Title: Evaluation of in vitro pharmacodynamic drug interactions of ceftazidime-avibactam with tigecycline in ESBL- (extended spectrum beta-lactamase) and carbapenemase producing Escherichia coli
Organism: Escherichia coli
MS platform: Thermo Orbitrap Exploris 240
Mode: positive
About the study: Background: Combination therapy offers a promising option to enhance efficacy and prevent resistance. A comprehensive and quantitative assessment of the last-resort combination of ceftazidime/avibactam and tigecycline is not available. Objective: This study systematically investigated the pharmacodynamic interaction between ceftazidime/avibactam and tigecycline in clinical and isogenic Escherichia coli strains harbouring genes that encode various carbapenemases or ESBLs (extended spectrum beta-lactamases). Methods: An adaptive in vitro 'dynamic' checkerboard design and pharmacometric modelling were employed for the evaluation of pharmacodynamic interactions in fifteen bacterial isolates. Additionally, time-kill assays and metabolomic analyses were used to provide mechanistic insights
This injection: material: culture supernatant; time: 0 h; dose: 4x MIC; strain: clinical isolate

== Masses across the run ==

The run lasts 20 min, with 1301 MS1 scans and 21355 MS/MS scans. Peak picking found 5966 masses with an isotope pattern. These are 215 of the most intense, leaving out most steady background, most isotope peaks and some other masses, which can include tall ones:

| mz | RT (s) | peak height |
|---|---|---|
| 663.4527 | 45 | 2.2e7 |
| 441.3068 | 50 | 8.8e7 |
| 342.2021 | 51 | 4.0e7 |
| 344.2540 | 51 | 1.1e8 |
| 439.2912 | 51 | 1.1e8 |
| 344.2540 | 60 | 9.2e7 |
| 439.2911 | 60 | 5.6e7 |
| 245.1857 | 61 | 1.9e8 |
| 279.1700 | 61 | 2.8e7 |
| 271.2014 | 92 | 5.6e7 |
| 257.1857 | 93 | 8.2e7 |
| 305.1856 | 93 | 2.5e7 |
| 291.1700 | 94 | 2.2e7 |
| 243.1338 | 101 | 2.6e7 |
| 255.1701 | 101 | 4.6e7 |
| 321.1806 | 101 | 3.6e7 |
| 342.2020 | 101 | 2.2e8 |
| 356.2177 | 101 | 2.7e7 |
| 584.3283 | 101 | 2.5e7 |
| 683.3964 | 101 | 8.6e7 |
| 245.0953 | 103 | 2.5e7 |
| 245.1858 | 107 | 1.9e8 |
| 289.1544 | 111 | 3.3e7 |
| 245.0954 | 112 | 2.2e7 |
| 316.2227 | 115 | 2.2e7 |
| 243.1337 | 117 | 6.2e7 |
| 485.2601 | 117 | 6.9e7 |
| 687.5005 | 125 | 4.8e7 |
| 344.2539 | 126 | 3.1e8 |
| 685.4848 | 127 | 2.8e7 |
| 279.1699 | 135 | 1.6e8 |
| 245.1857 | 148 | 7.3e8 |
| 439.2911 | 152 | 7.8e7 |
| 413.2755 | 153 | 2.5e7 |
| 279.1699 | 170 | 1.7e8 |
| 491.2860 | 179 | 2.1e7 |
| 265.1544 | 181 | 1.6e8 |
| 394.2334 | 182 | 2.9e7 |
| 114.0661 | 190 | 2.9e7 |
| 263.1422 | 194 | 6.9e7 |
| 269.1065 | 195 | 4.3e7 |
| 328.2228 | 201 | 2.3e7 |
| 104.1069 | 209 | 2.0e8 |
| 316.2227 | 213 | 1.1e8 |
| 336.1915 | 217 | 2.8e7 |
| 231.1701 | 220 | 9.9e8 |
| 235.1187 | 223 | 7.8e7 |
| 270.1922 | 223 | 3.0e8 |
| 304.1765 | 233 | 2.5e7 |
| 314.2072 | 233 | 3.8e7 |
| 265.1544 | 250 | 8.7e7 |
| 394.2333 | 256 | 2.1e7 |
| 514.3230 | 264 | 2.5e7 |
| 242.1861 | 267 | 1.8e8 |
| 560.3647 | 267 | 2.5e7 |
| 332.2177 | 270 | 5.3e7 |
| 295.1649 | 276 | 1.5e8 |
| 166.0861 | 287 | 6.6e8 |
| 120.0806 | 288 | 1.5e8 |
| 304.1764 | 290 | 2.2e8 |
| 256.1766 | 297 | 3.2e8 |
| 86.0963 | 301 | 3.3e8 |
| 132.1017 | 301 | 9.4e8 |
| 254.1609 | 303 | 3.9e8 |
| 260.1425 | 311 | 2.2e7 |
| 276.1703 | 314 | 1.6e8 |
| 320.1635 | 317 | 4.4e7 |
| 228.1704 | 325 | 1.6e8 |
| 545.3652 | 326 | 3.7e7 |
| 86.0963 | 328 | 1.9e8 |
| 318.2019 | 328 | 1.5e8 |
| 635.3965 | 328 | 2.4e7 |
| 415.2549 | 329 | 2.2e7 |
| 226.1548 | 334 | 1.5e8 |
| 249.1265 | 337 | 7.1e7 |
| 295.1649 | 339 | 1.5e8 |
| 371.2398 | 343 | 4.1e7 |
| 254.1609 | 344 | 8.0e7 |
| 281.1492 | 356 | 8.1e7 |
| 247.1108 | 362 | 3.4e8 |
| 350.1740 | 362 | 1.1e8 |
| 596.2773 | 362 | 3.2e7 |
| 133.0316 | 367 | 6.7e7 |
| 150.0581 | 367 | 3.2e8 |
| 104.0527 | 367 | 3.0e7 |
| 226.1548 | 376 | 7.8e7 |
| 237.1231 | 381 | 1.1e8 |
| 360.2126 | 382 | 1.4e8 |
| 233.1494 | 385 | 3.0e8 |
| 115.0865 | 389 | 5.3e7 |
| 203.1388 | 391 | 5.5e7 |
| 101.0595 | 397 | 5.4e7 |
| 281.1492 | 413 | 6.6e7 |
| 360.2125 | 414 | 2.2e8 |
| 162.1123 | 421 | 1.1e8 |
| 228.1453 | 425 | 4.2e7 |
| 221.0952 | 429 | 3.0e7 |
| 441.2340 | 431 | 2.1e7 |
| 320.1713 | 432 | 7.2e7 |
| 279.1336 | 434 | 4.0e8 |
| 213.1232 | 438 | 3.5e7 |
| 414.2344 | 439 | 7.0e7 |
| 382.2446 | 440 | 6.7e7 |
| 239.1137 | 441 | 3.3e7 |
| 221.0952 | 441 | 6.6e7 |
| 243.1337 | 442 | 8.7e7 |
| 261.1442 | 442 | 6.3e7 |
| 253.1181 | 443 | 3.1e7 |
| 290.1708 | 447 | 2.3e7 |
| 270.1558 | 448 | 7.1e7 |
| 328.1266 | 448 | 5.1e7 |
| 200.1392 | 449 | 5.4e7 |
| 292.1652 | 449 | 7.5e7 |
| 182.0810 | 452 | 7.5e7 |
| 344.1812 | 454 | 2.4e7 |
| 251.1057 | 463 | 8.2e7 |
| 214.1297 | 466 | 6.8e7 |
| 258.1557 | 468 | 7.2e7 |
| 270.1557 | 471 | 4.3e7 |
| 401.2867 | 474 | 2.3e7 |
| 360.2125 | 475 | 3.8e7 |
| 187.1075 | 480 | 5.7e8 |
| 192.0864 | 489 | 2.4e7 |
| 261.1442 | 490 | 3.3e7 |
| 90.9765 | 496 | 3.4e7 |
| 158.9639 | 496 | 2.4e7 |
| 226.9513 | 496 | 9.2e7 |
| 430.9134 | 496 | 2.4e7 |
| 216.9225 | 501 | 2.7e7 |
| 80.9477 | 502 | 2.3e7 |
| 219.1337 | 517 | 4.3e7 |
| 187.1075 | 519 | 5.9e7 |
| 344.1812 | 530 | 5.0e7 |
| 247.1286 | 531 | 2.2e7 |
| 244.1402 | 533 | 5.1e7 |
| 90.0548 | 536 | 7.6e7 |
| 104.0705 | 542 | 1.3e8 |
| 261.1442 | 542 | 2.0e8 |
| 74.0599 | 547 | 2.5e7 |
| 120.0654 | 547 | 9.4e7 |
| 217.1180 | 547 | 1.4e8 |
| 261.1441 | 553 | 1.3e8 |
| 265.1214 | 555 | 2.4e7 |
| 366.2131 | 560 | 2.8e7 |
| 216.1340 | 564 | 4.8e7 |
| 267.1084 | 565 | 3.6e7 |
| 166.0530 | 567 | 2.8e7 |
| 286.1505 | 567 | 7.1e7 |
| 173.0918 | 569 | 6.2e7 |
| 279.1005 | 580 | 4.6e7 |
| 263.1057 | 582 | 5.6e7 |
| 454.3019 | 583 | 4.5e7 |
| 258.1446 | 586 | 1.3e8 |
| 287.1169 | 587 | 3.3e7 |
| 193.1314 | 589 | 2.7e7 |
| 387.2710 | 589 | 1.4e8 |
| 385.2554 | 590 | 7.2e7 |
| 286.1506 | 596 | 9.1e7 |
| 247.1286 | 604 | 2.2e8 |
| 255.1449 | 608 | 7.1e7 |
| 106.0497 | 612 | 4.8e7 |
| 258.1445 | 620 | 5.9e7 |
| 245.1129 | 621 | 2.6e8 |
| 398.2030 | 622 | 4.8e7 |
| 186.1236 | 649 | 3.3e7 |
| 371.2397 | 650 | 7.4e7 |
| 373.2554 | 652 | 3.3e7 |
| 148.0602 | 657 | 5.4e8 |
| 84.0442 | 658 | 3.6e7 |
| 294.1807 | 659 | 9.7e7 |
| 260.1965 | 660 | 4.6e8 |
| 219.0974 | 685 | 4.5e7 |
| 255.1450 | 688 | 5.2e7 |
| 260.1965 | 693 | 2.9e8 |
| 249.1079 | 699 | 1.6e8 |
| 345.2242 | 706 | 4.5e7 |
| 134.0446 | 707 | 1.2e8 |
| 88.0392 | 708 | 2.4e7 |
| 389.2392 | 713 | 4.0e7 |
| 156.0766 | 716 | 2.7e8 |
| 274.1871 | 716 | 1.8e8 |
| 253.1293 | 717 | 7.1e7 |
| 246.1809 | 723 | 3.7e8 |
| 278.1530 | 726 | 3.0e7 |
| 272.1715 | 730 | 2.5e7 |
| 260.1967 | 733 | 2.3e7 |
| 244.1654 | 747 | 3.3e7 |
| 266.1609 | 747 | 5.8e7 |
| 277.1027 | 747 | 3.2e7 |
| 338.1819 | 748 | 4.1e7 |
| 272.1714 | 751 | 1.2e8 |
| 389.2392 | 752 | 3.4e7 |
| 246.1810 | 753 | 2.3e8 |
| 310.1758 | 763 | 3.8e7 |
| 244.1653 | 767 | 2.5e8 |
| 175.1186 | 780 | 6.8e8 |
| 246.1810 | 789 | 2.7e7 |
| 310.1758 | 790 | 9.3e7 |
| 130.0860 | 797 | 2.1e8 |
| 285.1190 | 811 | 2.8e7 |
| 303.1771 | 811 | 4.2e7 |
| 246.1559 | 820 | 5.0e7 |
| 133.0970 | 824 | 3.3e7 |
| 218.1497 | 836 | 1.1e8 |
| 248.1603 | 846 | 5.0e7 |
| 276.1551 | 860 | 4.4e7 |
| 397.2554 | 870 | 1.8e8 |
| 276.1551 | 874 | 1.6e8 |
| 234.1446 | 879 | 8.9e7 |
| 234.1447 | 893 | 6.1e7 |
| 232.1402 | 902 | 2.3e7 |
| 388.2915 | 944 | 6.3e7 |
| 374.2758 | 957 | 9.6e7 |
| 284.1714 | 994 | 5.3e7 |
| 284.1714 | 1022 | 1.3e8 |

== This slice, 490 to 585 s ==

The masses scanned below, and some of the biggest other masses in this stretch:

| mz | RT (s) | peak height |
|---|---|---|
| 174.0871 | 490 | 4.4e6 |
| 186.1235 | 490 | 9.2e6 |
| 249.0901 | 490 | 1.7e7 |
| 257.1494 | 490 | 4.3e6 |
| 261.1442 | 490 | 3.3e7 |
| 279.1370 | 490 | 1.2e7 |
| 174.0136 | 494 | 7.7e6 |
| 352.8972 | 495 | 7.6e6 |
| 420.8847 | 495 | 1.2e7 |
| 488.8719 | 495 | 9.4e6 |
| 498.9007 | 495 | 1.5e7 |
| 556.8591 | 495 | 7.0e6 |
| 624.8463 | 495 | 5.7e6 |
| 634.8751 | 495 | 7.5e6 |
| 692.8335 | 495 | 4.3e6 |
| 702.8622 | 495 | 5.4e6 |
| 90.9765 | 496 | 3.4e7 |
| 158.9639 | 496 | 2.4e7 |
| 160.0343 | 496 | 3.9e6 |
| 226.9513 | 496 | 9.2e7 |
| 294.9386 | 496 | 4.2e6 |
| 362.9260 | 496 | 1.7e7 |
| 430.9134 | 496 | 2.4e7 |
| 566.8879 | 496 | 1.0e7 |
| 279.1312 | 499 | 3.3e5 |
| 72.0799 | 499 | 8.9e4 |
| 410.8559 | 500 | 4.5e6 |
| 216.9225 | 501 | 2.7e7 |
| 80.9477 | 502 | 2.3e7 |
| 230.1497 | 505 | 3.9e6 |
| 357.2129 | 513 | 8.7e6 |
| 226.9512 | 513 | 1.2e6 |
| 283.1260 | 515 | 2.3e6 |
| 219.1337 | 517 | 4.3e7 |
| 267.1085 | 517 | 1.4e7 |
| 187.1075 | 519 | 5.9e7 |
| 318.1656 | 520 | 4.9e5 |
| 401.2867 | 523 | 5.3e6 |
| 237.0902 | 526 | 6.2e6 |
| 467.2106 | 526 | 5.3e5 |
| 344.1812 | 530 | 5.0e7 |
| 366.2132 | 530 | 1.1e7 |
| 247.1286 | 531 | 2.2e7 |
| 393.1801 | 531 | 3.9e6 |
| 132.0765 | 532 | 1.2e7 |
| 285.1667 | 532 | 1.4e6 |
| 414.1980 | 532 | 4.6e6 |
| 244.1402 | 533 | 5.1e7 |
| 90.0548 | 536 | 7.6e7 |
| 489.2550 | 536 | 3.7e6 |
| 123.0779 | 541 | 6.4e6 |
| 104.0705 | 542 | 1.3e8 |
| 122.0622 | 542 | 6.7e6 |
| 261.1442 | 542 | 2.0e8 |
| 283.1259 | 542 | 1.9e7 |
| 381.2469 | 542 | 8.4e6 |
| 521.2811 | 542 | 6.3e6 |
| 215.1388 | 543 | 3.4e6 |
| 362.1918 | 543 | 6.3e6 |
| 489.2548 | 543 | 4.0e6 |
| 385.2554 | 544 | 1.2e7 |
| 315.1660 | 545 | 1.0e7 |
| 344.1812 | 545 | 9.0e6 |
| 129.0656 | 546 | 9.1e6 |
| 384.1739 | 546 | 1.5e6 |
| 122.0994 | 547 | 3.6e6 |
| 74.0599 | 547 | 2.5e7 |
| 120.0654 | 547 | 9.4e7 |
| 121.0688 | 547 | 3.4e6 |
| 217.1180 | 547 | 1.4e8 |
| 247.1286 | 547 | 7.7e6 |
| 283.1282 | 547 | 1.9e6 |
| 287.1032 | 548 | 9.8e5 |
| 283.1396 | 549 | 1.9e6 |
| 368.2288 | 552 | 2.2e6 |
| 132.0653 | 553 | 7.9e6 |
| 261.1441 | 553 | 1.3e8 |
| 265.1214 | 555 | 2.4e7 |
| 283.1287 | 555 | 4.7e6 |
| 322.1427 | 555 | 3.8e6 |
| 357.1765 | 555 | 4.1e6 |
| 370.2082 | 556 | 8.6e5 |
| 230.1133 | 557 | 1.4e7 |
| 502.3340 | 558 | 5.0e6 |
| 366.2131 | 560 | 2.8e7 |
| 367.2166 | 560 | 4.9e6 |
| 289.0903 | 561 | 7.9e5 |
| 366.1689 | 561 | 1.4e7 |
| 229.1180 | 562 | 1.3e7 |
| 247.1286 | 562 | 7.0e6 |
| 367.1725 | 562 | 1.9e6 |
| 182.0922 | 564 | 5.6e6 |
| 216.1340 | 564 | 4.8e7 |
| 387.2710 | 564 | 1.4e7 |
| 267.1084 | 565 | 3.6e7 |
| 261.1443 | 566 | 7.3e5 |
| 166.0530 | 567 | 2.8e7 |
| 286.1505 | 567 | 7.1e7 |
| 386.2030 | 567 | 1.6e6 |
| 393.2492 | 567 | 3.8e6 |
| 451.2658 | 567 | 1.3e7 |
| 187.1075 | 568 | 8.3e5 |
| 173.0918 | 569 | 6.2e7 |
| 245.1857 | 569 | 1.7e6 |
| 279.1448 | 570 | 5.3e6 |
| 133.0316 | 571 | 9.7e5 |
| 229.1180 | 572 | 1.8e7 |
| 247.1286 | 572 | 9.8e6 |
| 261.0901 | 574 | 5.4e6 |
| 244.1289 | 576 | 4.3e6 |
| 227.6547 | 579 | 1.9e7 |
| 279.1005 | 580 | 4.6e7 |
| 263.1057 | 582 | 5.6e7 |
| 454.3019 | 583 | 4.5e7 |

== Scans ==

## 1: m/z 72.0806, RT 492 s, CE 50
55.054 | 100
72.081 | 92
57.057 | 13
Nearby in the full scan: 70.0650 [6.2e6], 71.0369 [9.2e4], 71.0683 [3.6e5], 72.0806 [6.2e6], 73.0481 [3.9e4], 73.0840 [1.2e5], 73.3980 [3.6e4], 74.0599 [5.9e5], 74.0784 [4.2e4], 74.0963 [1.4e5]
Ion formula C4H10N+; adduct and structure open. Possibly formed in the source. Confidence 1.00.
Fragment ions:
  55.054: C4H7+ loss of NH3
  72.081: C4H10N+ (precursor)

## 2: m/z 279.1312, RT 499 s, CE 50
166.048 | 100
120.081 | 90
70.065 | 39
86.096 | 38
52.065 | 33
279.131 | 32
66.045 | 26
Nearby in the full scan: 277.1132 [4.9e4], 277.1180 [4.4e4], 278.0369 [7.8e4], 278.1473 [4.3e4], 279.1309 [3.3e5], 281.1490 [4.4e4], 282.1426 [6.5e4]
Ion formula C12H20N2NaO4+; adduct and structure open. This ion alone may not settle the call. Confidence 0.98.
Fragment ions:
  70.065: C4H8N+
  86.096: C5H12N+ loss of C7H8NNaO4
  120.081: C8H10N+ loss of C4H10NNaO4
  166.048: C6H9NNaO3+ loss of C6H11NO
  279.131: C12H20N2NaO4+ (precursor)

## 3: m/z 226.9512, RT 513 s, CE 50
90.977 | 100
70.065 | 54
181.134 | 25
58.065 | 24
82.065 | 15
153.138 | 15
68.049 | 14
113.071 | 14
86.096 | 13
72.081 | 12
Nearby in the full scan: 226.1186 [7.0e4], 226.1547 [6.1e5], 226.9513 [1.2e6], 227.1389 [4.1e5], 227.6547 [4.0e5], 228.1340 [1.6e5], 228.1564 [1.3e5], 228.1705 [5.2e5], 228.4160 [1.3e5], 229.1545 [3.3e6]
Reads as salt cluster ion. A better scan would help confirm this. Confidence 0.95.

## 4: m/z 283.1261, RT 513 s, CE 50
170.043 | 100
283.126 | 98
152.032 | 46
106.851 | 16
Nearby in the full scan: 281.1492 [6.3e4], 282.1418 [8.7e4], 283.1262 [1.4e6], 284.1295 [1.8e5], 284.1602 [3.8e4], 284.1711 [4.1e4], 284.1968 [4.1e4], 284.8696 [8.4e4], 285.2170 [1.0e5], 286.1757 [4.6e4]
Likely formula C11H20N2O5 ([M+Na]+, ion C11H20N2NaO5+). Confidence 0.73. Class: Carboxylic acids and derivatives.
Fragment ions:
  152.032: C5H7NNaO3+ loss of C6H13NO2
  170.043: C5H9NNaO4+ loss of C6H11NO
  283.126: C11H20N2NaO5+ (precursor)
Chance of each structure for C11H20N2O5 [M+Na]+:
  0.04 gamma-Glutamylleucine, CC(C)CC(NC(=O)CCC(N)C(=O)O)C(=O)O
  0.04 CC(C)C(C)NC(=O)NC(CCC(=O)O)C(=O)O
  0.03 2-(pentan-3-ylcarbamoylamino)pentanedioic acid, CCC(CC)NC(=O)NC(CCC(=O)O)C(=O)O
  0.89 not listed

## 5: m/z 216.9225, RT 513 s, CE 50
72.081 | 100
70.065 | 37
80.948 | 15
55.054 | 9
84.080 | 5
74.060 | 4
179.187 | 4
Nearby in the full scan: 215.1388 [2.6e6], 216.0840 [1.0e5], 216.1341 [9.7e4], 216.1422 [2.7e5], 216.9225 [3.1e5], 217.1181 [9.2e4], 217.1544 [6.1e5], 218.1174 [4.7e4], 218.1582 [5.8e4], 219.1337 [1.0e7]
Likely salt cluster ion: C2O2ClF3Na3+. A better scan would help confirm this. Confidence 0.94. The spectrum may be mixed.

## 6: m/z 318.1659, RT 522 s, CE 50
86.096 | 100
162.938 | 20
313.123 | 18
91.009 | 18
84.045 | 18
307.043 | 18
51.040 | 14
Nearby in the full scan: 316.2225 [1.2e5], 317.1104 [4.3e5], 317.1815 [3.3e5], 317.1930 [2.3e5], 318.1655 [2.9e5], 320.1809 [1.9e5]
Small ions: 86.096 C5H12N+, 84.045 C4H6NO+. Commonly read as 86.096 (leucine or isoleucine immonium), 84.045 (glutamate or glutamine fragment), though other structures fit. Ranked ion formulas (unconfirmed): C19H22F2NO+ 0.38. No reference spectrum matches.

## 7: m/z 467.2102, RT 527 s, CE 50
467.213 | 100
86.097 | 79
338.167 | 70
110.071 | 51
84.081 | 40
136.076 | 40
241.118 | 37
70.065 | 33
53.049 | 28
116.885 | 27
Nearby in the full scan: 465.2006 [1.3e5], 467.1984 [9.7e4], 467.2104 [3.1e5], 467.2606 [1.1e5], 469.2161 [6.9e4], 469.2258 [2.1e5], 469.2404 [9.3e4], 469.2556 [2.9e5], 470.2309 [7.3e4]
Likely formula C19H32N4O8 ([M+Na]+, ion C19H32N4NaO8+). Confidence 0.93. Class: Polypeptides. This ion alone may not settle the call.
Fragment ions:
  70.065: C4H8N+
  84.081: C5H10N+
  86.097: C5H12N+
  110.071: C5H8N3+
  136.076: C8H10NO+
  241.118: C11H17N2O4+
  338.167: C14H25N3NaO5+ loss of C5H7NO3
  467.213: C19H32N4NaO8+ (precursor)

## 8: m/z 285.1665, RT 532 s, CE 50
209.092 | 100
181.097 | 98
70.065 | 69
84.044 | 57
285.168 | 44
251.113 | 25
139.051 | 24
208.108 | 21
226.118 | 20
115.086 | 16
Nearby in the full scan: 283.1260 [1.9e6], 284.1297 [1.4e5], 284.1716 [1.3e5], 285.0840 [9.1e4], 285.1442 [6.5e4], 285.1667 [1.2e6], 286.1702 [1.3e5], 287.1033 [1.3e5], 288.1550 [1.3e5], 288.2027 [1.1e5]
Likely formula C11H20N6O3 ([M+H]+, ion C11H21N6O3+). Confidence 0.86. Class: Carboxylic acids and derivatives.
Fragment ions:
  70.065: C4H8N+
  84.044: C4H6NO+
  115.086: C5H11N2O+ loss of C6H10N4O2
  139.051: C6H7N2O2+ loss of C5H14N4O
  181.097: C9H13N2O2+ loss of C2H8N4O
  208.108: C10H14N3O2+ loss of CH7N3O
  226.118: C10H16N3O3+ loss of CH5N3
  285.168: C11H21N6O3+ (precursor)
Chance of each structure for C11H20N6O3 [M+H]+:
  0.14 N=C(N)NCCCC1NC(=O)C(CCC(N)=O)NC1=O (in silico)
  0.86 not listed

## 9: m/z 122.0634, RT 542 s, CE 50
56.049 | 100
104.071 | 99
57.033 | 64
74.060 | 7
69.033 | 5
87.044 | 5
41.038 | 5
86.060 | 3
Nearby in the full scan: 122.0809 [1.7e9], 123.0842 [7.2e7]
Ion formula C4H12NOS+; adduct and structure open. This ion alone may not settle the call. Confidence 0.94.
Fragment ions:
  41.038: C3H5+
  56.049: C3H6N+
  57.033: C3H5O+
  74.060: C3H8NO+ loss of CH4S

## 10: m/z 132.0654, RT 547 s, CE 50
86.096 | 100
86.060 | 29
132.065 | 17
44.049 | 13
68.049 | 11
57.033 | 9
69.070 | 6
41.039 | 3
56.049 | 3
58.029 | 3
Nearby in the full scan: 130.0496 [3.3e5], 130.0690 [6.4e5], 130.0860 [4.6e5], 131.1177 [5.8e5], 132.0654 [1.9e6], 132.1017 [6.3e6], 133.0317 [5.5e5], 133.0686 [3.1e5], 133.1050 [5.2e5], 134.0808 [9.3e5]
Ion formula C5H10NO3+; adduct and structure open. Some main peaks are unassigned, so the spectrum may be mixed. The spectrum may be mixed.

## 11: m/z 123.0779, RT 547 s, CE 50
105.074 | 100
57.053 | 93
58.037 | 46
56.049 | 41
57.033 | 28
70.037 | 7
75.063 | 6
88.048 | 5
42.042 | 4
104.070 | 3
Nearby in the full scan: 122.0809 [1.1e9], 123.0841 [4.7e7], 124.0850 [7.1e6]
Small ions: 57.033 C3H5O+, 56.049 C3H6N+. No confident formula. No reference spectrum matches. The spectrum may be mixed.

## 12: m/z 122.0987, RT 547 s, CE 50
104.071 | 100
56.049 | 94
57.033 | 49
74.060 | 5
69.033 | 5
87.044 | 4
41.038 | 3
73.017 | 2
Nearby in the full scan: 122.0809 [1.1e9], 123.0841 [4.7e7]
No confident formula. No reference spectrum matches. The spectrum may be mixed.

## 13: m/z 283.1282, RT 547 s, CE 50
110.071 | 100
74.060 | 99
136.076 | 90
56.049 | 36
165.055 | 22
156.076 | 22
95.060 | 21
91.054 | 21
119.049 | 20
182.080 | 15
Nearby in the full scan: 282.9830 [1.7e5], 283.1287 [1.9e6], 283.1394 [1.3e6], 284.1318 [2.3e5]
Ion formula C13H19N2O5+; adduct and structure open. Confidence 1.00. Class: Carboxylic acids and derivatives.
Fragment ions:
  56.049: C3H6N+
  74.060: C3H8NO+
  91.054: C7H7+ loss of C6H12N2O5
  95.060: C5H7N2+ loss of C8H12O5
  119.049: C8H7O+ loss of C5H12N2O4
  136.076: C8H10NO+ loss of C5H9NO4
  165.055: C9H9O3+ loss of C4H10N2O2
  182.080: C9H12NO3+ loss of C4H7NO2

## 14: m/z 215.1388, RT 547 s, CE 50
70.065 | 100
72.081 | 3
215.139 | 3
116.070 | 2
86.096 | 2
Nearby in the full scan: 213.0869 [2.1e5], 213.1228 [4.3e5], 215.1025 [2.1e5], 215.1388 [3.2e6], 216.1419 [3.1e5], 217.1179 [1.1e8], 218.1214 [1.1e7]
[M+H]+ of C10H18N2O3; probably H-Pro-Val-OH, CC(C)C(NC(=O)C1CCCN1)C(=O)O or a near isomer. Confidence 0.78. Class: Carboxylic acids and derivatives.
Fragment ions:
  70.065: C4H8N+ loss of C6H11NO3
  215.139: C10H19N2O3+ (precursor)

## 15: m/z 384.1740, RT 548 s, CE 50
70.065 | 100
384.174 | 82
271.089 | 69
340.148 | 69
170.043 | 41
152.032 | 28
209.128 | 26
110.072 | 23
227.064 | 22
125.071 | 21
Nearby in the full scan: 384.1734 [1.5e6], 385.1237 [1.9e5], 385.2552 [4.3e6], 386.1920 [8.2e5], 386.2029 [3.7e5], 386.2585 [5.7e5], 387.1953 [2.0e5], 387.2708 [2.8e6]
[M+Na]+ of C15H27N3O7; a weak lead is Thr-Ile-Glu, CCC(C)C(NC(=O)C(N)C(C)O)C(=O)NC(CCC(=O)O)C(=O)O or something close to it. Confidence 0.51.
Fragment ions:
  70.065: C4H8N+
  110.072: C5H8N3+
  125.071: C6H9N2O+
  152.032: C5H7NNaO3+
  170.043: C5H9NNaO4+
  209.128: C11H17N2O2+ loss of C4H10NNaO5
  227.064: C7H12N2NaO5+ loss of C8H15NO2
  340.148: C13H23N3NaO6+ loss of C2H4O
  384.174: C15H27N3NaO7+ (precursor)

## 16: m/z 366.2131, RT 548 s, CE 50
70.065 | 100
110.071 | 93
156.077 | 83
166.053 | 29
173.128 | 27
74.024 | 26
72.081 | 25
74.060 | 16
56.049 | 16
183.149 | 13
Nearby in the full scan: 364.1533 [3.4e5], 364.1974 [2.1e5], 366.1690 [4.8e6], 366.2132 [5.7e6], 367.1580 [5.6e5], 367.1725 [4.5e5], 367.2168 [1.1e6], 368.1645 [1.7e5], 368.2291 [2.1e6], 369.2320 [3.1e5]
[M+H]+ of C17H27N5O4; a weak lead is CCC(C)C(NC(=O)C1CCCN1)C(=O)NC(Cc1cnc[nH]1)C(=O)O or something close to it. Confidence 0.51.
Fragment ions:
  56.049: C3H6N+
  70.065: C4H8N+
  72.081: C4H10N+
  74.024: C2H4NO2+
  74.060: C3H8NO+
  110.071: C5H8N3+
  156.077: C6H10N3O2+
  166.053: C11H6N2+•
  173.128: C8H17N2O2+ loss of C9H11N3O2
  183.149: C10H19N2O+ loss of C7H9N3O3
Chance of each structure for C17H27N5O4 [M+H]+:
  0.18 CCC(C)C(NC(=O)C1CCCN1)C(=O)NC(Cc1cnc[nH]1)C(=O)O
  0.08 CC(C)CC(NC(=O)C1CCCN1)C(=O)NC(Cc1cnc[nH]1)C(=O)O
  0.74 not listed

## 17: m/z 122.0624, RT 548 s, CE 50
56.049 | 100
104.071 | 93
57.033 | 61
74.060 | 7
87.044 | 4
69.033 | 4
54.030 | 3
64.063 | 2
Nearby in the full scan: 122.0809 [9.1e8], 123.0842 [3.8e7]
Ion formula probably C4H10NO3+. What was isolated is the M+2 isotope of that ion. Confidence 0.66. The spectrum may be mixed.

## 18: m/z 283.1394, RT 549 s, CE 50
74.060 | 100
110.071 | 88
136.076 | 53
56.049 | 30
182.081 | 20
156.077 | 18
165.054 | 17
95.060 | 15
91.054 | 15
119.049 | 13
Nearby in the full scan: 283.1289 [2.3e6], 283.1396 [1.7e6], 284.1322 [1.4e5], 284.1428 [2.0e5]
Ion formula probably C12H19N4O4+. This ion alone may not settle the call. Confidence 0.87. The spectrum may be mixed.
Fragment ions:
  56.049: C3H6N+
  74.060: C3H8NO+
  91.054: C7H7+ loss of C5H12N4O4
  95.060: C5H7N2+ loss of C7H12N2O4
  110.071: C5H8N3+ loss of C7H11NO4
  119.049: C8H7O+ loss of C4H12N4O3
  136.076: C8H10NO+ loss of C4H9N3O3
  156.077: C6H10N3O2+ loss of C6H9NO2
  165.054: C9H9O3+ loss of C3H10N4O
  182.081: C9H12NO3+ loss of C3H7N3O

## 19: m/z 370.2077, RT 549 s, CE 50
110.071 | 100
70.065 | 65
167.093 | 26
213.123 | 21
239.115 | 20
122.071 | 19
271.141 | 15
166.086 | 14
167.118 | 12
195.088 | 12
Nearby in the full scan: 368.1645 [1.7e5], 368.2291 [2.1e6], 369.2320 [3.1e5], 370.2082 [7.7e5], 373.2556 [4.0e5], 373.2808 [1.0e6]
[M+H]+ of C16H27N5O5; a weak lead is CCC(C)C(N)C(=O)NC(Cc1cnc[nH]1)C(=O)NC(C(=O)O)C(C)O or something close to it. Confidence 0.52.
Fragment ions:
  70.065: C4H8N+
  110.071: C5H8N3+
  122.071: C6H8N3+
  166.086: C9H12NO2+
  167.093: C7H11N4O+
  167.118: C9H15N2O+
  195.088: C8H11N4O2+ loss of C8H17NO3
  213.123: C10H17N2O3+ loss of C6H11N3O2
  239.115: C10H15N4O3+ loss of C6H13NO2
  271.141: C13H21NO5+•

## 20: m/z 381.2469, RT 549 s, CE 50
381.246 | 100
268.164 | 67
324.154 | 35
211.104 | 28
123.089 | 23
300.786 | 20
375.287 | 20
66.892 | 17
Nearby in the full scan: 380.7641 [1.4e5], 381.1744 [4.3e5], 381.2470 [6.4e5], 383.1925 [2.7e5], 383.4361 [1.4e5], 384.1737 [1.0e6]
Likely formula C17H34N4O4 ([M+Na]+, ion C17H34N4NaO4+). A better scan would help confirm this. Confidence 0.92.
Fragment ions:
  123.089: C5H12N2Na+
  211.104: C8H16N2NaO3+ loss of C9H18N2O
  268.164: C11H23N3NaO3+ loss of C6H11NO
  381.246: C17H34N4NaO4+ (precursor)

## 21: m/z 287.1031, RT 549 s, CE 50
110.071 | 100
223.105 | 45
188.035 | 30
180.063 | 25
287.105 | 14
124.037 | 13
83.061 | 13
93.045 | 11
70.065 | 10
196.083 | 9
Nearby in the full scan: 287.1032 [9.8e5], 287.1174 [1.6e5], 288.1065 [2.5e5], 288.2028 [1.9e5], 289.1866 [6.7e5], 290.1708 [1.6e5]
Likely formula C10H20N2O4S ([M+Na]+, ion C10H20N2NaO4S+). Confidence 0.79. Class: Carboxylic acids and derivatives. A better scan would help confirm this.
Fragment ions:
  70.065: C4H8N+
  83.061: C4H7N2+
  93.045: C5H5N2+
  124.037: C4H7NNaO2+ loss of C6H13NO2S
  180.063: C7H11NNaO3+ loss of C3H9NOS
  188.035: C5H11NNaO3S+ loss of C5H9NO
  223.105: C9H16N2NaO3+ loss of CH4OS
  287.105: C10H20N2NaO4S+ (precursor)
Chance of each structure for C10H20N2O4S [M+Na]+:
  0.22 CC(C)C(N)C(=O)NC(CC[S+](C)[O-])C(=O)O
  0.05 CC(C)C(NC(=O)C(N)CCS(C)=O)C(=O)O (in silico)
  0.73 not listed

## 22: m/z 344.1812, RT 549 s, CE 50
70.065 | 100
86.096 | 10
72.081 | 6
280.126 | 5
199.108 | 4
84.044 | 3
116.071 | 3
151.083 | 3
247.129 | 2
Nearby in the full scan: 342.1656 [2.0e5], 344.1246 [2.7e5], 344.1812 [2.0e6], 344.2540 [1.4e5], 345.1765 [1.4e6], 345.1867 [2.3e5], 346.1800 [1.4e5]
[M+H]+ of C15H25N3O6; probably Pro-Val-Glu, CC(C)C(NC(=O)C1CCCN1)C(=O)NC(CCC(=O)O)C(=O)O or a near isomer. Confidence 0.71.
Fragment ions:
  70.065: C4H8N+
  72.081: C4H10N+
  86.096: C5H12N+
  199.108: C9H15N2O3+ loss of C6H11NO3

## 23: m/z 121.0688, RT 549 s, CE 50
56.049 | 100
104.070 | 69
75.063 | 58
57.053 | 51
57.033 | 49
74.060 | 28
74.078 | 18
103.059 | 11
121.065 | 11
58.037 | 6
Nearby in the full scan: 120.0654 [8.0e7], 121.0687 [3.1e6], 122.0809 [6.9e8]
Ion formula C4H10NO3+; adduct and structure open. What was isolated is the M+1 isotope of that ion.

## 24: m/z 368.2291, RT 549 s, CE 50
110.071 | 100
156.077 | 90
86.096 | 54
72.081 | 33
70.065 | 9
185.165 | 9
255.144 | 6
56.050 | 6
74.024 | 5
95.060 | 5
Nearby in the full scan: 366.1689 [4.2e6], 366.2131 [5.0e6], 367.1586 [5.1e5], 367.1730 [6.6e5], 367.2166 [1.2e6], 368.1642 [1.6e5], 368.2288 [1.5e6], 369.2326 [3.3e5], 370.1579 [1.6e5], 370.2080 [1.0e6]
Likely formula C17H29N5O4 ([M+H]+, ion C17H30N5O4+). Confidence 1.00. Class: Polypeptides.
Fragment ions:
  56.050: C3H6N+
  70.065: C4H8N+
  72.081: C4H10N+
  74.024: C2H4NO2+
  86.096: C5H12N+
  95.060: C5H7N2+
  110.071: C5H8N3+
  156.077: C6H10N3O2+
  185.165: C10H21N2O+ loss of C7H9N3O3

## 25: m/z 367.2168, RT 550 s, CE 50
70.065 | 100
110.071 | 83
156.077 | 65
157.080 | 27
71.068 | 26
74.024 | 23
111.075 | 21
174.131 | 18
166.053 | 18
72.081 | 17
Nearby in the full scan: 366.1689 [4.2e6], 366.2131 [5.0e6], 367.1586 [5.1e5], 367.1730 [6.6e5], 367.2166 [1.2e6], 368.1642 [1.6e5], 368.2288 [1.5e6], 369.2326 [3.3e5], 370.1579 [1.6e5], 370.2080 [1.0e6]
[M+H]+ of C17H27N5O4; a weak lead is CCC(C)C(NC(=O)C1CCCN1)C(=O)NC(Cc1cnc[nH]1)C(=O)O or something close to it. What was isolated is the M+1 isotope of that ion. Confidence 0.50.

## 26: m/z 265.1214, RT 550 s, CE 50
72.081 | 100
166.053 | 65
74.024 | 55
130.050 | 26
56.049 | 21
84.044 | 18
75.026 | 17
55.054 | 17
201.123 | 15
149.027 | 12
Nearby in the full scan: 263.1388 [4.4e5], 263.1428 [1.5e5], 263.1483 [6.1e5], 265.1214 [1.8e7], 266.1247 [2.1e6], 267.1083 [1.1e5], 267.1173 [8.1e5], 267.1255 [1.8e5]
[M+H]+ of C10H20N2O4S; a weak lead is CC(C)C(N)C(=O)NC(CC[S+](C)[O-])C(=O)O or something close to it. Confidence 0.65. Class: Carboxylic acids and derivatives.
Fragment ions:
  55.054: C4H7+
  56.049: C3H6N+
  72.081: C4H10N+ loss of C6H11NO4S
  74.024: C2H4NO2+ loss of C8H17NO2S
  84.044: C4H6NO+ loss of C6H15NO3S
  130.050: C5H8NO3+ loss of C5H13NOS
  149.027: C5H9O3S+ loss of C5H12N2O
  166.053: C5H12NO3S+ loss of C5H9NO
  201.123: C9H17N2O3+ loss of CH4OS

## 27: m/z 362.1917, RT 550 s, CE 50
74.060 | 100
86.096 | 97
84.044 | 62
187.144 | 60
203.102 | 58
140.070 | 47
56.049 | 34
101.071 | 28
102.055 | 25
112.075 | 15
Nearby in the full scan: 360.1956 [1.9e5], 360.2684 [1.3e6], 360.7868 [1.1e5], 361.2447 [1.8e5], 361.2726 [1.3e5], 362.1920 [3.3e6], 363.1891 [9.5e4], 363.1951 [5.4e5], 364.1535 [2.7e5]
Elutes with scan 15, and together they fit one molecule, C15H27N3O7, as [M+Na]+ there and [M+H]+ here. Going by this scan only: [M+H]+ of C15H27N3O7; a weak lead is Thr-Glu-Ile, CCC(C)C(NC(=O)C(CCC(=O)O)NC(=O)C(N)C(C)O)C(=O)O or something close to it. Confidence 0.51.
Fragment ions:
  56.049: C3H6N+
  74.060: C3H8NO+
  84.044: C4H6NO+
  86.096: C5H12N+
  101.071: C4H9N2O+
  102.055: C4H8NO2+
  112.075: C6H10NO+
  140.070: C7H10NO2+
  187.144: C9H19N2O2+ loss of C6H9NO5
  203.102: C8H15N2O4+ loss of C7H13NO3
Chance of each structure for C15H27N3O7 [M+H]+:
  0.17 Thr-Glu-Ile, CCC(C)C(NC(=O)C(CCC(=O)O)NC(=O)C(N)C(C)O)C(=O)O
  0.03 Thr-Ile-Glu, CCC(C)C(NC(=O)C(N)C(C)O)C(=O)NC(CCC(=O)O)C(=O)O
  0.80 not listed

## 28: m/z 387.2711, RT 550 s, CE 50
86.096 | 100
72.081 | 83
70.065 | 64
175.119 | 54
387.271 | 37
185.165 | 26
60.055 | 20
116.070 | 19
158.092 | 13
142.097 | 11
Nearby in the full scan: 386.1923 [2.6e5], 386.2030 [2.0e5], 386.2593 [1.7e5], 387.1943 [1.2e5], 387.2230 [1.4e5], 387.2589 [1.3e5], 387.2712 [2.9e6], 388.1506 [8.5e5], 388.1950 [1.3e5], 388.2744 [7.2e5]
[M+H]+ of C17H34N6O4; a weak lead is VIR, CCC(C)C(NC(=O)C(N)C(C)C)C(=O)NC(CCCN=C(N)N)C(=O)O or something close to it. Confidence 0.52. Class: Polypeptides.
Fragment ions:
  70.065: C4H8N+
  72.081: C4H10N+
  86.096: C5H12N+
  116.070: C5H10NO2+
  142.097: C6H12N3O+
  158.092: C6H12N3O2+
  175.119: C6H15N4O2+
  185.165: C10H21N2O+
  387.271: C17H35N6O4+ (precursor)
Chance of each structure for C17H34N6O4 [M+H]+:
  0.18 VIR, CCC(C)C(NC(=O)C(N)C(C)C)C(=O)NC(CCCN=C(N)N)C(=O)O
  0.10 valylleucylarginine, CC(C)CC(NC(=O)C(N)C(C)C)C(=O)NC(CCCN=C(N)N)C(=O)O
  0.72 not listed

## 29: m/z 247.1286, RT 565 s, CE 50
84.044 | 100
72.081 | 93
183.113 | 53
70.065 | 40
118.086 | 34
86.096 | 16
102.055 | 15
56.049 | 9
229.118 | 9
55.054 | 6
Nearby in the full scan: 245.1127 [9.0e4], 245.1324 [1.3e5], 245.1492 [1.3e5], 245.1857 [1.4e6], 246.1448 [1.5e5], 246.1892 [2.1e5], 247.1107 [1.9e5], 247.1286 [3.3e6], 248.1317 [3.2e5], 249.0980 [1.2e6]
[M+H]+ of C10H18N2O5; a weak lead is H-glu-val-oh, CC(C)C(NC(=O)C(N)CCC(=O)O)C(=O)O or something close to it. Confidence 0.65. Class: Carboxylic acids and derivatives.
Fragment ions:
  55.054: C4H7+ loss of C6H12N2O5
  56.049: C3H6N+ loss of C7H13NO5
  70.065: C4H8N+ loss of C6H11NO5
  72.081: C4H10N+ loss of C6H9NO5
  84.044: C4H6NO+ loss of C6H13NO4
  86.096: C5H12N+ loss of C5H7NO5
  102.055: C4H8NO2+ loss of C6H11NO3
  118.086: C5H12NO2+ loss of C5H7NO3
  183.113: C9H15N2O2+ loss of CH2O2 + H2O
  229.118: C10H17N2O4+ loss of H2O

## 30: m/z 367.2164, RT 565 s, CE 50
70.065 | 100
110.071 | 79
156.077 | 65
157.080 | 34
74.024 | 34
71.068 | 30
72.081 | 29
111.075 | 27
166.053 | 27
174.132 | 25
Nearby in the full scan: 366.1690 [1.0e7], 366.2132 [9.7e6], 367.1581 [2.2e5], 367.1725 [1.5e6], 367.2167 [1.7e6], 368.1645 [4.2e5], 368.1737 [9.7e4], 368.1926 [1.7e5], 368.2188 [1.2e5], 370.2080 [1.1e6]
[M+H]+ of C17H27N5O4; a weak lead is CCC(C)C(NC(=O)C1CCCN1)C(=O)NC(Cc1cnc[nH]1)C(=O)O or something close to it. What was isolated is the M+1 isotope of that ion. Confidence 0.50. The spectrum may be mixed.

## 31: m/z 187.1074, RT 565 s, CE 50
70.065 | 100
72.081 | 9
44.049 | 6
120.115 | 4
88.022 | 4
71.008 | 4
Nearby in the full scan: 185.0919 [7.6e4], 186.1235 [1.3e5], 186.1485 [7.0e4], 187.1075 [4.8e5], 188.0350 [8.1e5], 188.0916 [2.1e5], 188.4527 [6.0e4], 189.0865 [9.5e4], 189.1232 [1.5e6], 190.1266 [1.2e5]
[M+H]+ of C8H14N2O3; a weak lead is Alanyl-proline, CC(N)C(=O)N1CCCC1C(=O)O or something close to it. Confidence 0.61. Class: Carboxylic acids and derivatives.
Fragment ions:
  44.049: C2H6N+ loss of C6H9NO3
  70.065: C4H8N+ loss of C4H7NO3
  72.081: C4H10N+ loss of C4H5NO3

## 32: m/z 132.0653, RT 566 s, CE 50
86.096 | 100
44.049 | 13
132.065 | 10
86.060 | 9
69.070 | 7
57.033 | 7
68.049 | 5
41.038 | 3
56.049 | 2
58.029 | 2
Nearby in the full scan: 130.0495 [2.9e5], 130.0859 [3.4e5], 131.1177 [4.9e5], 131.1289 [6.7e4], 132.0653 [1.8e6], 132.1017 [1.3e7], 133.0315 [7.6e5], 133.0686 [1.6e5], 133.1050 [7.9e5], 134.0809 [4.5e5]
Ion formula C5H10NO3+; adduct and structure open. Some main peaks are unassigned, so the spectrum may be mixed. The spectrum may be mixed.

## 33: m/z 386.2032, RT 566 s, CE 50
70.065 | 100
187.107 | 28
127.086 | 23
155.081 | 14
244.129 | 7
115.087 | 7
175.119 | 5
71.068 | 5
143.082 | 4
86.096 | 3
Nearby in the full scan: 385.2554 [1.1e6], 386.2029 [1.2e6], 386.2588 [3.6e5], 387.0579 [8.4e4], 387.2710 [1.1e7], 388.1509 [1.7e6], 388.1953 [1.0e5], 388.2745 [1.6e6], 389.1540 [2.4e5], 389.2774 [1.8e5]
Likely formula C16H27N5O6 ([M+H]+, ion C16H28N5O6+). Confidence 0.85. Class: Polypeptides.
Fragment ions:
  70.065: C4H8N+
  115.087: C5H11N2O+
  127.086: C6H11N2O+
  155.081: C7H11N2O2+
  175.119: C6H15N4O2+
  187.107: C8H15N2O3+ loss of C8H13N3O3
  244.129: C10H18N3O4+ loss of C6H10N2O2
Chance of each structure for C16H27N5O6 [M+H]+:
  0.17 CC(N)C(=O)NC(C)C(=O)NCC(=O)N1CCCC1C(=O)NC(C)C(=O)O (in silico)
  0.83 not listed

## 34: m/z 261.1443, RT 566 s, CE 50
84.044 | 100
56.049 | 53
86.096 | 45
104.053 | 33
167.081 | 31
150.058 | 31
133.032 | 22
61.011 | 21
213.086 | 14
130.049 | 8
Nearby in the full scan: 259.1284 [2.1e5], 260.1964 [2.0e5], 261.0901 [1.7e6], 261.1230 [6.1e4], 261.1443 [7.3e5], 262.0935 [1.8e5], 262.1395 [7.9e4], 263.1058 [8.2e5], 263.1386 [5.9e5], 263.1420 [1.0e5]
[M+H]+ of C11H20N2O5; a weak lead is gamma-Glutamylleucine, CC(C)CC(NC(=O)CCC(N)C(=O)O)C(=O)O or something close to it. Confidence 0.56. Class: Carboxylic acids and derivatives. A better scan would help confirm this. The spectrum may be mixed.
Fragment ions:
  56.049: C3H6N+
  84.044: C4H6NO+ loss of C7H15NO4
  86.096: C5H12N+ loss of C6H9NO5
  130.049: C5H8NO3+ loss of C6H13NO2
  167.081: C8H11N2O2+
  213.086: C9H13N2O4+

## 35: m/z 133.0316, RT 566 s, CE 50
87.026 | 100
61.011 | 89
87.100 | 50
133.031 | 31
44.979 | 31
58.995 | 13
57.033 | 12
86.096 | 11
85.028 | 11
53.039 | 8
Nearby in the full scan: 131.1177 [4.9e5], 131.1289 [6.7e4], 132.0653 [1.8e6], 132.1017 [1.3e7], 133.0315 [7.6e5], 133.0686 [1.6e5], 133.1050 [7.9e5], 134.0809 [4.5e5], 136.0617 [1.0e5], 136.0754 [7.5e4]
Precursor loses CH2O2 to 87.026. Small ions: 85.028 C4H5O2+, 57.033 C3H5O+, 53.039 C4H5+. No confident formula. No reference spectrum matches. The spectrum may be mixed.

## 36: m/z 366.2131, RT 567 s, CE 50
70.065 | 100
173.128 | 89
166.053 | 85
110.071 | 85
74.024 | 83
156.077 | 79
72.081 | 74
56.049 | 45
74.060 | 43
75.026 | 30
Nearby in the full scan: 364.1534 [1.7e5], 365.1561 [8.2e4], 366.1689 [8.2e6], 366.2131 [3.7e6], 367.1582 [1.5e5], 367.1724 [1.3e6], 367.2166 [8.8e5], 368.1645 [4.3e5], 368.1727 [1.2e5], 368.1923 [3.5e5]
[M+H]+ of C17H27N5O4; a weak lead is CCC(C)C(NC(=O)C1CCCN1)C(=O)NC(Cc1cnc[nH]1)C(=O)O or something close to it. Confidence 0.51. The spectrum may be mixed.
Fragment ions:
  56.049: C3H6N+
  70.065: C4H8N+
  72.081: C4H10N+
  74.024: C2H4NO2+
  74.060: C3H8NO+
  110.071: C5H8N3+
  156.077: C6H10N3O2+
  166.053: C11H6N2+•
  173.128: C8H17N2O2+ loss of C9H11N3O2
Chance of each structure for C17H27N5O4 [M+H]+:
  0.18 CCC(C)C(NC(=O)C1CCCN1)C(=O)NC(Cc1cnc[nH]1)C(=O)O
  0.08 CC(C)CC(NC(=O)C1CCCN1)C(=O)NC(Cc1cnc[nH]1)C(=O)O
  0.74 not listed

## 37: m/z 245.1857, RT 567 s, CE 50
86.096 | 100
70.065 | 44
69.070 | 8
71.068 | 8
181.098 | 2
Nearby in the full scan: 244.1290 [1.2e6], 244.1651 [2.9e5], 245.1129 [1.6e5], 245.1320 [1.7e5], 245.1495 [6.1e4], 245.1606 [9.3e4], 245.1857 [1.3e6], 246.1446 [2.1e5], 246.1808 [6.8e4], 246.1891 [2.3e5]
[M+H]+ of C12H24N2O3; a weak lead is H-Leu-Ile-OH, CCC(C)C(NC(=O)C(N)CC(C)C)C(=O)O or something close to it. Confidence 0.57. Class: Carboxylic acids and derivatives.
Fragment ions:
  69.070: C5H9+ loss of C7H16N2O3
  70.065: C4H8N+ loss of C8H17NO3
  86.096: C5H12N+ loss of C7H13NO3

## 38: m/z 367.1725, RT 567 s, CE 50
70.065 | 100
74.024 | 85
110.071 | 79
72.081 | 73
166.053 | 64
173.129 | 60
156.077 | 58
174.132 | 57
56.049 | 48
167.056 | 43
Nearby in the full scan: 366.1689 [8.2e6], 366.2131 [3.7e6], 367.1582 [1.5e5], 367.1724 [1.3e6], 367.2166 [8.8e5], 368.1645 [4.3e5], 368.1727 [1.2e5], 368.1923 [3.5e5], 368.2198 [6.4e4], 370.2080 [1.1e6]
Likely formula C14H27N3O6S ([M+H]+, ion C14H28N3O6S+). Confidence 0.92. Class: Polypeptides. What was isolated is the M+1 isotope of that ion.

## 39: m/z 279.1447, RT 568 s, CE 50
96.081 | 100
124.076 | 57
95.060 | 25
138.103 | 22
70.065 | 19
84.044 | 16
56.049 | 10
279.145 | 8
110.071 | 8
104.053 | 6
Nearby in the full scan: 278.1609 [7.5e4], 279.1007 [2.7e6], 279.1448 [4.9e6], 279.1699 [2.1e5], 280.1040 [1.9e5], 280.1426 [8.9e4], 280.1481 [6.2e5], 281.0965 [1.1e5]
Ion formula probably C13H19N4O3+. Confidence 0.63.
Fragment ions:
  56.049: C3H6N+
  70.065: C4H8N+
  84.044: C4H6NO+ loss of C9H13N3O2
  95.060: C5H7N2+ loss of C8H12N2O3
  96.081: C6H10N+ loss of C7H9N3O3
  110.071: C5H8N3+ loss of C8H11NO3
  124.076: C7H10NO+ loss of C6H9N3O2
  138.103: C7H12N3+ loss of C6H7NO3
  279.145: C13H19N4O3+ (precursor)
Chance of each structure for C13H20N4O4 [M+H-H2O]+:
  0.22 O=C(O)C(Cc1cnc[nH]1)NCCN1CCCC1C(=O)O
  0.78 not listed

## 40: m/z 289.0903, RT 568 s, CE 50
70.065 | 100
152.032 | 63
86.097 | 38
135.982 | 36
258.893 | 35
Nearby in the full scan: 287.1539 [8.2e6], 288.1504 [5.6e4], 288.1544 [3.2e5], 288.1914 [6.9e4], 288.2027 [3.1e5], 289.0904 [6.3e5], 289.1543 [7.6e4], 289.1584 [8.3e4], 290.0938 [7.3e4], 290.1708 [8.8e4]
Ion formula probably C11H14N4NaO4+. Confidence 0.60.
Fragment ions:
  70.065: C4H8N+
  86.097: C5H12N+
  152.032: C5H7NNaO3+ loss of C6H7N3O
Chance of each structure for C11H14N4O4 [M+Na]+:
  0.14 Forodesine, O=c1[nH]cnc2c(C3NC(CO)C(O)C3O)c[nH]c12
  0.86 not listed

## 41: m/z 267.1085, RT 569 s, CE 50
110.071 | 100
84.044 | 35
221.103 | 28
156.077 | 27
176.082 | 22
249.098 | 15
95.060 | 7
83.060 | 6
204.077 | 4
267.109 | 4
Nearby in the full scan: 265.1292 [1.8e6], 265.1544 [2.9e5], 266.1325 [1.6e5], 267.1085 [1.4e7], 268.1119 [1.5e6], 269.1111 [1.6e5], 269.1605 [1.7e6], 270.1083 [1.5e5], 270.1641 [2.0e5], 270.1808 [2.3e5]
[M+H]+ of C11H14N4O4; a weak lead is O=C1CCC(C(=O)NC(Cc2cnc[nH]2)C(=O)O)N1 or something close to it. Confidence 0.52. Class: Carboxylic acids and derivatives.
Fragment ions:
  83.060: C4H7N2+ loss of C7H8N2O4
  84.044: C4H6NO+ loss of C7H9N3O3
  95.060: C5H7N2+ loss of C6H8N2O4
  110.071: C5H8N3+ loss of C6H7NO4
  156.077: C6H10N3O2+ loss of C5H5NO2
  176.082: C9H10N3O+ loss of C2H5NO3
  204.077: C10H10N3O2+ loss of CH5NO2
  221.103: C10H13N4O2+ loss of CH2O2
  249.098: C11H13N4O3+ loss of H2O
  267.109: C11H15N4O4+ (precursor)
Chance of each structure for C11H14N4O4 [M+H]+:
  0.37 O=C1CCC(C(=O)NC(Cc2cnc[nH]2)C(=O)O)N1
  0.63 not listed

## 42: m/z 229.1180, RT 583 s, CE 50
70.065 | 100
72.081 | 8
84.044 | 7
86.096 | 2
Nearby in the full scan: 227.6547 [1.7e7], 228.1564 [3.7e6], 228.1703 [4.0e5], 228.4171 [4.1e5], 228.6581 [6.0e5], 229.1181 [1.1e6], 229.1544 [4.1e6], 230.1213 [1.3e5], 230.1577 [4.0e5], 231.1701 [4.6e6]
Likely formula C10H16N2O4 ([M+H]+, ion C10H17N2O4+). Confidence 0.95. Class: Carboxylic acids and derivatives.
Fragment ions:
  70.065: C4H8N+ loss of C6H9NO4
  72.081: C4H10N+ loss of C6H7NO4
  84.044: C4H6NO+ loss of C6H11NO3

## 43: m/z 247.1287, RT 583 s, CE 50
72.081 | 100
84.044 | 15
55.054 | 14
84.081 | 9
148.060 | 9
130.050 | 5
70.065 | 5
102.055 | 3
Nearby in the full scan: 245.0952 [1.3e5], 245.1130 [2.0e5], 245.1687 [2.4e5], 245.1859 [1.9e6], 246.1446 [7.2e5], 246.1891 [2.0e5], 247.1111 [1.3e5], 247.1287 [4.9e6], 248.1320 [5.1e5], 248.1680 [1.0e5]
Likely formula C10H18N2O5 ([M+H]+, ion C10H19N2O5+). Confidence 1.00. Class: Carboxylic acids and derivatives.
Fragment ions:
  55.054: C4H7+ loss of C6H12N2O5
  70.065: C4H8N+ loss of C6H11NO5
  72.081: C4H10N+ loss of C6H9NO5
  84.044: C4H6NO+ loss of C6H13NO4
  84.081: C5H10N+ loss of C5H9NO5
  130.050: C5H8NO3+ loss of C5H11NO2
  148.060: C5H10NO4+ loss of C5H9NO

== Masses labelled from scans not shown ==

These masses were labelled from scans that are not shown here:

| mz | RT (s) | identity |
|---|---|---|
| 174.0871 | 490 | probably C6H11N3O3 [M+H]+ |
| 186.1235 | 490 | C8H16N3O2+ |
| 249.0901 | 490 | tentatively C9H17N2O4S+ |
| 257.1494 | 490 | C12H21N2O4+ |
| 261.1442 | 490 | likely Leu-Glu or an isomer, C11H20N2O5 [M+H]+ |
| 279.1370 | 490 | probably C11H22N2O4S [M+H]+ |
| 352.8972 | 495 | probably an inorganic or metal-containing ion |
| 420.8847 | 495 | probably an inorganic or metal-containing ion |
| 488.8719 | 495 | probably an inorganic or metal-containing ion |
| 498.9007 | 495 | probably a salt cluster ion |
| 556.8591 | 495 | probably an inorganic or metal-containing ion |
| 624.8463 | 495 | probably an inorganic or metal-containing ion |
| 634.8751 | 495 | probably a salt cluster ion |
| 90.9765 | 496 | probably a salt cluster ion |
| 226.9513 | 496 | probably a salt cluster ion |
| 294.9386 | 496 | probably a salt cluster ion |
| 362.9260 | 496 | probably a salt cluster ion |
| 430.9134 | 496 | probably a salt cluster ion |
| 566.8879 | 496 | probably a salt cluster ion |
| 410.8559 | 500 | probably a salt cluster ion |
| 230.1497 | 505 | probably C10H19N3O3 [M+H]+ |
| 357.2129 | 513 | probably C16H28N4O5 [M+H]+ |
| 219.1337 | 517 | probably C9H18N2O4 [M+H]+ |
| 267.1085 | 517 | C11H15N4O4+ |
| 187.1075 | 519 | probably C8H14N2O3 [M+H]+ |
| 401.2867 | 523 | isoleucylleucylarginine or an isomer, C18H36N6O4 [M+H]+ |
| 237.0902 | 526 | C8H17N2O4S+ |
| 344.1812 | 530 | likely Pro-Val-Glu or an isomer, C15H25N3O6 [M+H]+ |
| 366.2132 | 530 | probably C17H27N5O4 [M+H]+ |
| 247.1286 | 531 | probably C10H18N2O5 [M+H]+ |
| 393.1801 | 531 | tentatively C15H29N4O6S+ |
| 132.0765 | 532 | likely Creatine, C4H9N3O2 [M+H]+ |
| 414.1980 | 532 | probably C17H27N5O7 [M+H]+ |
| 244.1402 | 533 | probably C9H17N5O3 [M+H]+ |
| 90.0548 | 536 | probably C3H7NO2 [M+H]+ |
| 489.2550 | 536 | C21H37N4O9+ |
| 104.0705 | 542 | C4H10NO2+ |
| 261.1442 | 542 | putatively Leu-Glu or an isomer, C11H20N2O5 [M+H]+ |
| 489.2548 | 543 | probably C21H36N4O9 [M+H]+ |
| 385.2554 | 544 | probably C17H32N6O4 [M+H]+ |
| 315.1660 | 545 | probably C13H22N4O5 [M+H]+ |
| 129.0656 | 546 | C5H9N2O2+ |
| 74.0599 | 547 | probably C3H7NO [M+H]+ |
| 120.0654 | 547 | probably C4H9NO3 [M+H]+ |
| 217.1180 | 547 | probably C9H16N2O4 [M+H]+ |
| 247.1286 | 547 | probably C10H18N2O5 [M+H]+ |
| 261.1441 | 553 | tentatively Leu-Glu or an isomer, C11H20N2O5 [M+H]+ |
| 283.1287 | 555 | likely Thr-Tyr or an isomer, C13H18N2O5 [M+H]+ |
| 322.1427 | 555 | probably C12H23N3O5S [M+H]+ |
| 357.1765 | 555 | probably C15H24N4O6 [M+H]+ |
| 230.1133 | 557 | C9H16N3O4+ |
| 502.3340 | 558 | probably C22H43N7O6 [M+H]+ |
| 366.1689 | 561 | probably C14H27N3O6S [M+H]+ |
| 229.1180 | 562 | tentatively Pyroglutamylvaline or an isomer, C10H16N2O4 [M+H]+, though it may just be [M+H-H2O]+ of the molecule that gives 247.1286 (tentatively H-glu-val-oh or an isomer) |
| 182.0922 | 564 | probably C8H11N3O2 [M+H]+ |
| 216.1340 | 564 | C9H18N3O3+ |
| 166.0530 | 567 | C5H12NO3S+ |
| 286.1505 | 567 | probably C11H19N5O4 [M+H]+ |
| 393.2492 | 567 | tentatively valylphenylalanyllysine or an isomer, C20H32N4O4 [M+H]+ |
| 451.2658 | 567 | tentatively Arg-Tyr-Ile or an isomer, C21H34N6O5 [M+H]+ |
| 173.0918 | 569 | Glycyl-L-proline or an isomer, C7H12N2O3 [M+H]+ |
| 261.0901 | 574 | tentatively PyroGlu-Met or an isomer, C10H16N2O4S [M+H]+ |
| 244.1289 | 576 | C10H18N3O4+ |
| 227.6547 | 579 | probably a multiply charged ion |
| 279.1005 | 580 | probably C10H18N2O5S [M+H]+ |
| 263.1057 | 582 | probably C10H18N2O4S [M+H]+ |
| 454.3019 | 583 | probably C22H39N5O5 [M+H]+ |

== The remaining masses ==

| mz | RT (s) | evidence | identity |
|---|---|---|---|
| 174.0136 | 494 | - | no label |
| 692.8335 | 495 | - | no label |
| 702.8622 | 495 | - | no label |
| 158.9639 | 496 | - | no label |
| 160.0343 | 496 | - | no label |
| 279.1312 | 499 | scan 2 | probably C12H20N2NaO4+ |
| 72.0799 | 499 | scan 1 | C4H10N+ |
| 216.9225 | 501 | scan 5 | probably a salt cluster ion |
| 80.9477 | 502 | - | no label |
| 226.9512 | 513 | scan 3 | probably a salt cluster ion |
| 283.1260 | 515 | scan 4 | probably C11H20N2O5 [M+Na]+ |
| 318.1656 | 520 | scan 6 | no label |
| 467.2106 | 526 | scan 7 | probably C19H32N4O8 [M+Na]+ |
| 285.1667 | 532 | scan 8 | probably C11H20N6O3 [M+H]+ |
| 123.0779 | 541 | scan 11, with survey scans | probably an isotope peak of 122.0809 |
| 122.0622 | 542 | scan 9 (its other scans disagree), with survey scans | probably an isotope peak of 120.0654, and not the ion that its scan alone suggests |
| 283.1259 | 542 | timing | probably [M+Na]+ of the molecule that gives 261.1442 (putatively Leu-Glu or an isomer) |
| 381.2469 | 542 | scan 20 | probably C17H34N4O4 [M+Na]+ |
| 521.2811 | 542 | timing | probably [2M+H]+ of the molecule that gives 261.1442 (putatively Leu-Glu or an isomer) |
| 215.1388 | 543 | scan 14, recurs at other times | likely H-Pro-Val-OH or an isomer, C10H18N2O3 [M+H]+ (perhaps background, or a peak's tail) |
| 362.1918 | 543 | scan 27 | tentatively Thr-Glu-Ile or an isomer, C15H27N3O7 [M+H]+ |
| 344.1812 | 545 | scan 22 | likely Pro-Val-Glu or an isomer, C15H25N3O6 [M+H]+ |
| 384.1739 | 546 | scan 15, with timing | tentatively Thr-Ile-Glu or an isomer, C15H27N3O7 [M+Na]+, though it may just be [M+Na]+ of the molecule that gives 362.1918 (tentatively Thr-Glu-Ile or an isomer) |
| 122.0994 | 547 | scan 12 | no label |
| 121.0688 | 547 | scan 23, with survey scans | probably an isotope peak of 120.0654 |
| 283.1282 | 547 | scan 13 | C13H19N2O5+ |
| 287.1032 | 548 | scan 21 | probably C10H20N2O4S [M+Na]+ |
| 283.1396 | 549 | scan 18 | tentatively C12H19N4O4+ (the spectrum may be mixed) |
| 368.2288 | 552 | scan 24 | probably C17H29N5O4 [M+H]+ |
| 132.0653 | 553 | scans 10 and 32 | probably C5H10NO3+ (the spectrum may be mixed) |
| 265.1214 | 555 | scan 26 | tentatively CC(C)C(N)C(=O)NC(CC[S+](C)[O-])C(=O)O or an isomer, C10H20N2O4S [M+H]+ |
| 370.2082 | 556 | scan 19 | tentatively CCC(C)C(N)C(=O)NC(Cc1cnc[nH]1)C(=O)NC(C(=O)O)C(C)O or an isomer, C16H27N5O5 [M+H]+ |
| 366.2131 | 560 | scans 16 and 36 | tentatively CCC(C)C(NC(=O)C1CCCN1)C(=O)NC(Cc1cnc[nH]1)C(=O)O or an isomer, C17H27N5O4 [M+H]+ |
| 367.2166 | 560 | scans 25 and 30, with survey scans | probably an isotope peak of 366.2131 |
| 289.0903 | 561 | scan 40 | tentatively C11H14N4NaO4+ |
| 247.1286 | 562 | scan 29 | tentatively H-glu-val-oh or an isomer, C10H18N2O5 [M+H]+ |
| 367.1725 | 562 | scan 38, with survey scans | probably an isotope peak of 366.1689 |
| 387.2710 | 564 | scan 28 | tentatively VIR or an isomer, C17H34N6O4 [M+H]+ |
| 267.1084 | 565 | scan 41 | tentatively O=C1CCC(C(=O)NC(Cc2cnc[nH]2)C(=O)O)N1 or an isomer, C11H14N4O4 [M+H]+ |
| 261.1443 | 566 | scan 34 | tentatively gamma-Glutamylleucine or an isomer, C11H20N2O5 [M+H]+ (the spectrum may be mixed) |
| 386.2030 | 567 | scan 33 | probably C16H27N5O6 [M+H]+ |
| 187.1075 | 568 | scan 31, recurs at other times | tentatively Alanyl-proline or an isomer, C8H14N2O3 [M+H]+ (perhaps background, or a peak's tail) |
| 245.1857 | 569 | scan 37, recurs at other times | tentatively H-Leu-Ile-OH or an isomer, C12H24N2O3 [M+H]+ (perhaps background, or a peak's tail) |
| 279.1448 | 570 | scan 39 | tentatively C13H19N4O3+ |
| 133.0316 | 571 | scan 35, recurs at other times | no label (perhaps background, or a peak's tail) |
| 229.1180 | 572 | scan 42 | probably C10H16N2O4 [M+H]+ |
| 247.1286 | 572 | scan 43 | probably C10H18N2O5 [M+H]+ |

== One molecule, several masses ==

- At 542 s, 3 masses probably come from one molecule, putatively Leu-Glu or an isomer (C11H20N2O5): 261.1442 [M+H]+, 283.1259 [M+Na]+ and 521.2811 [2M+H]+.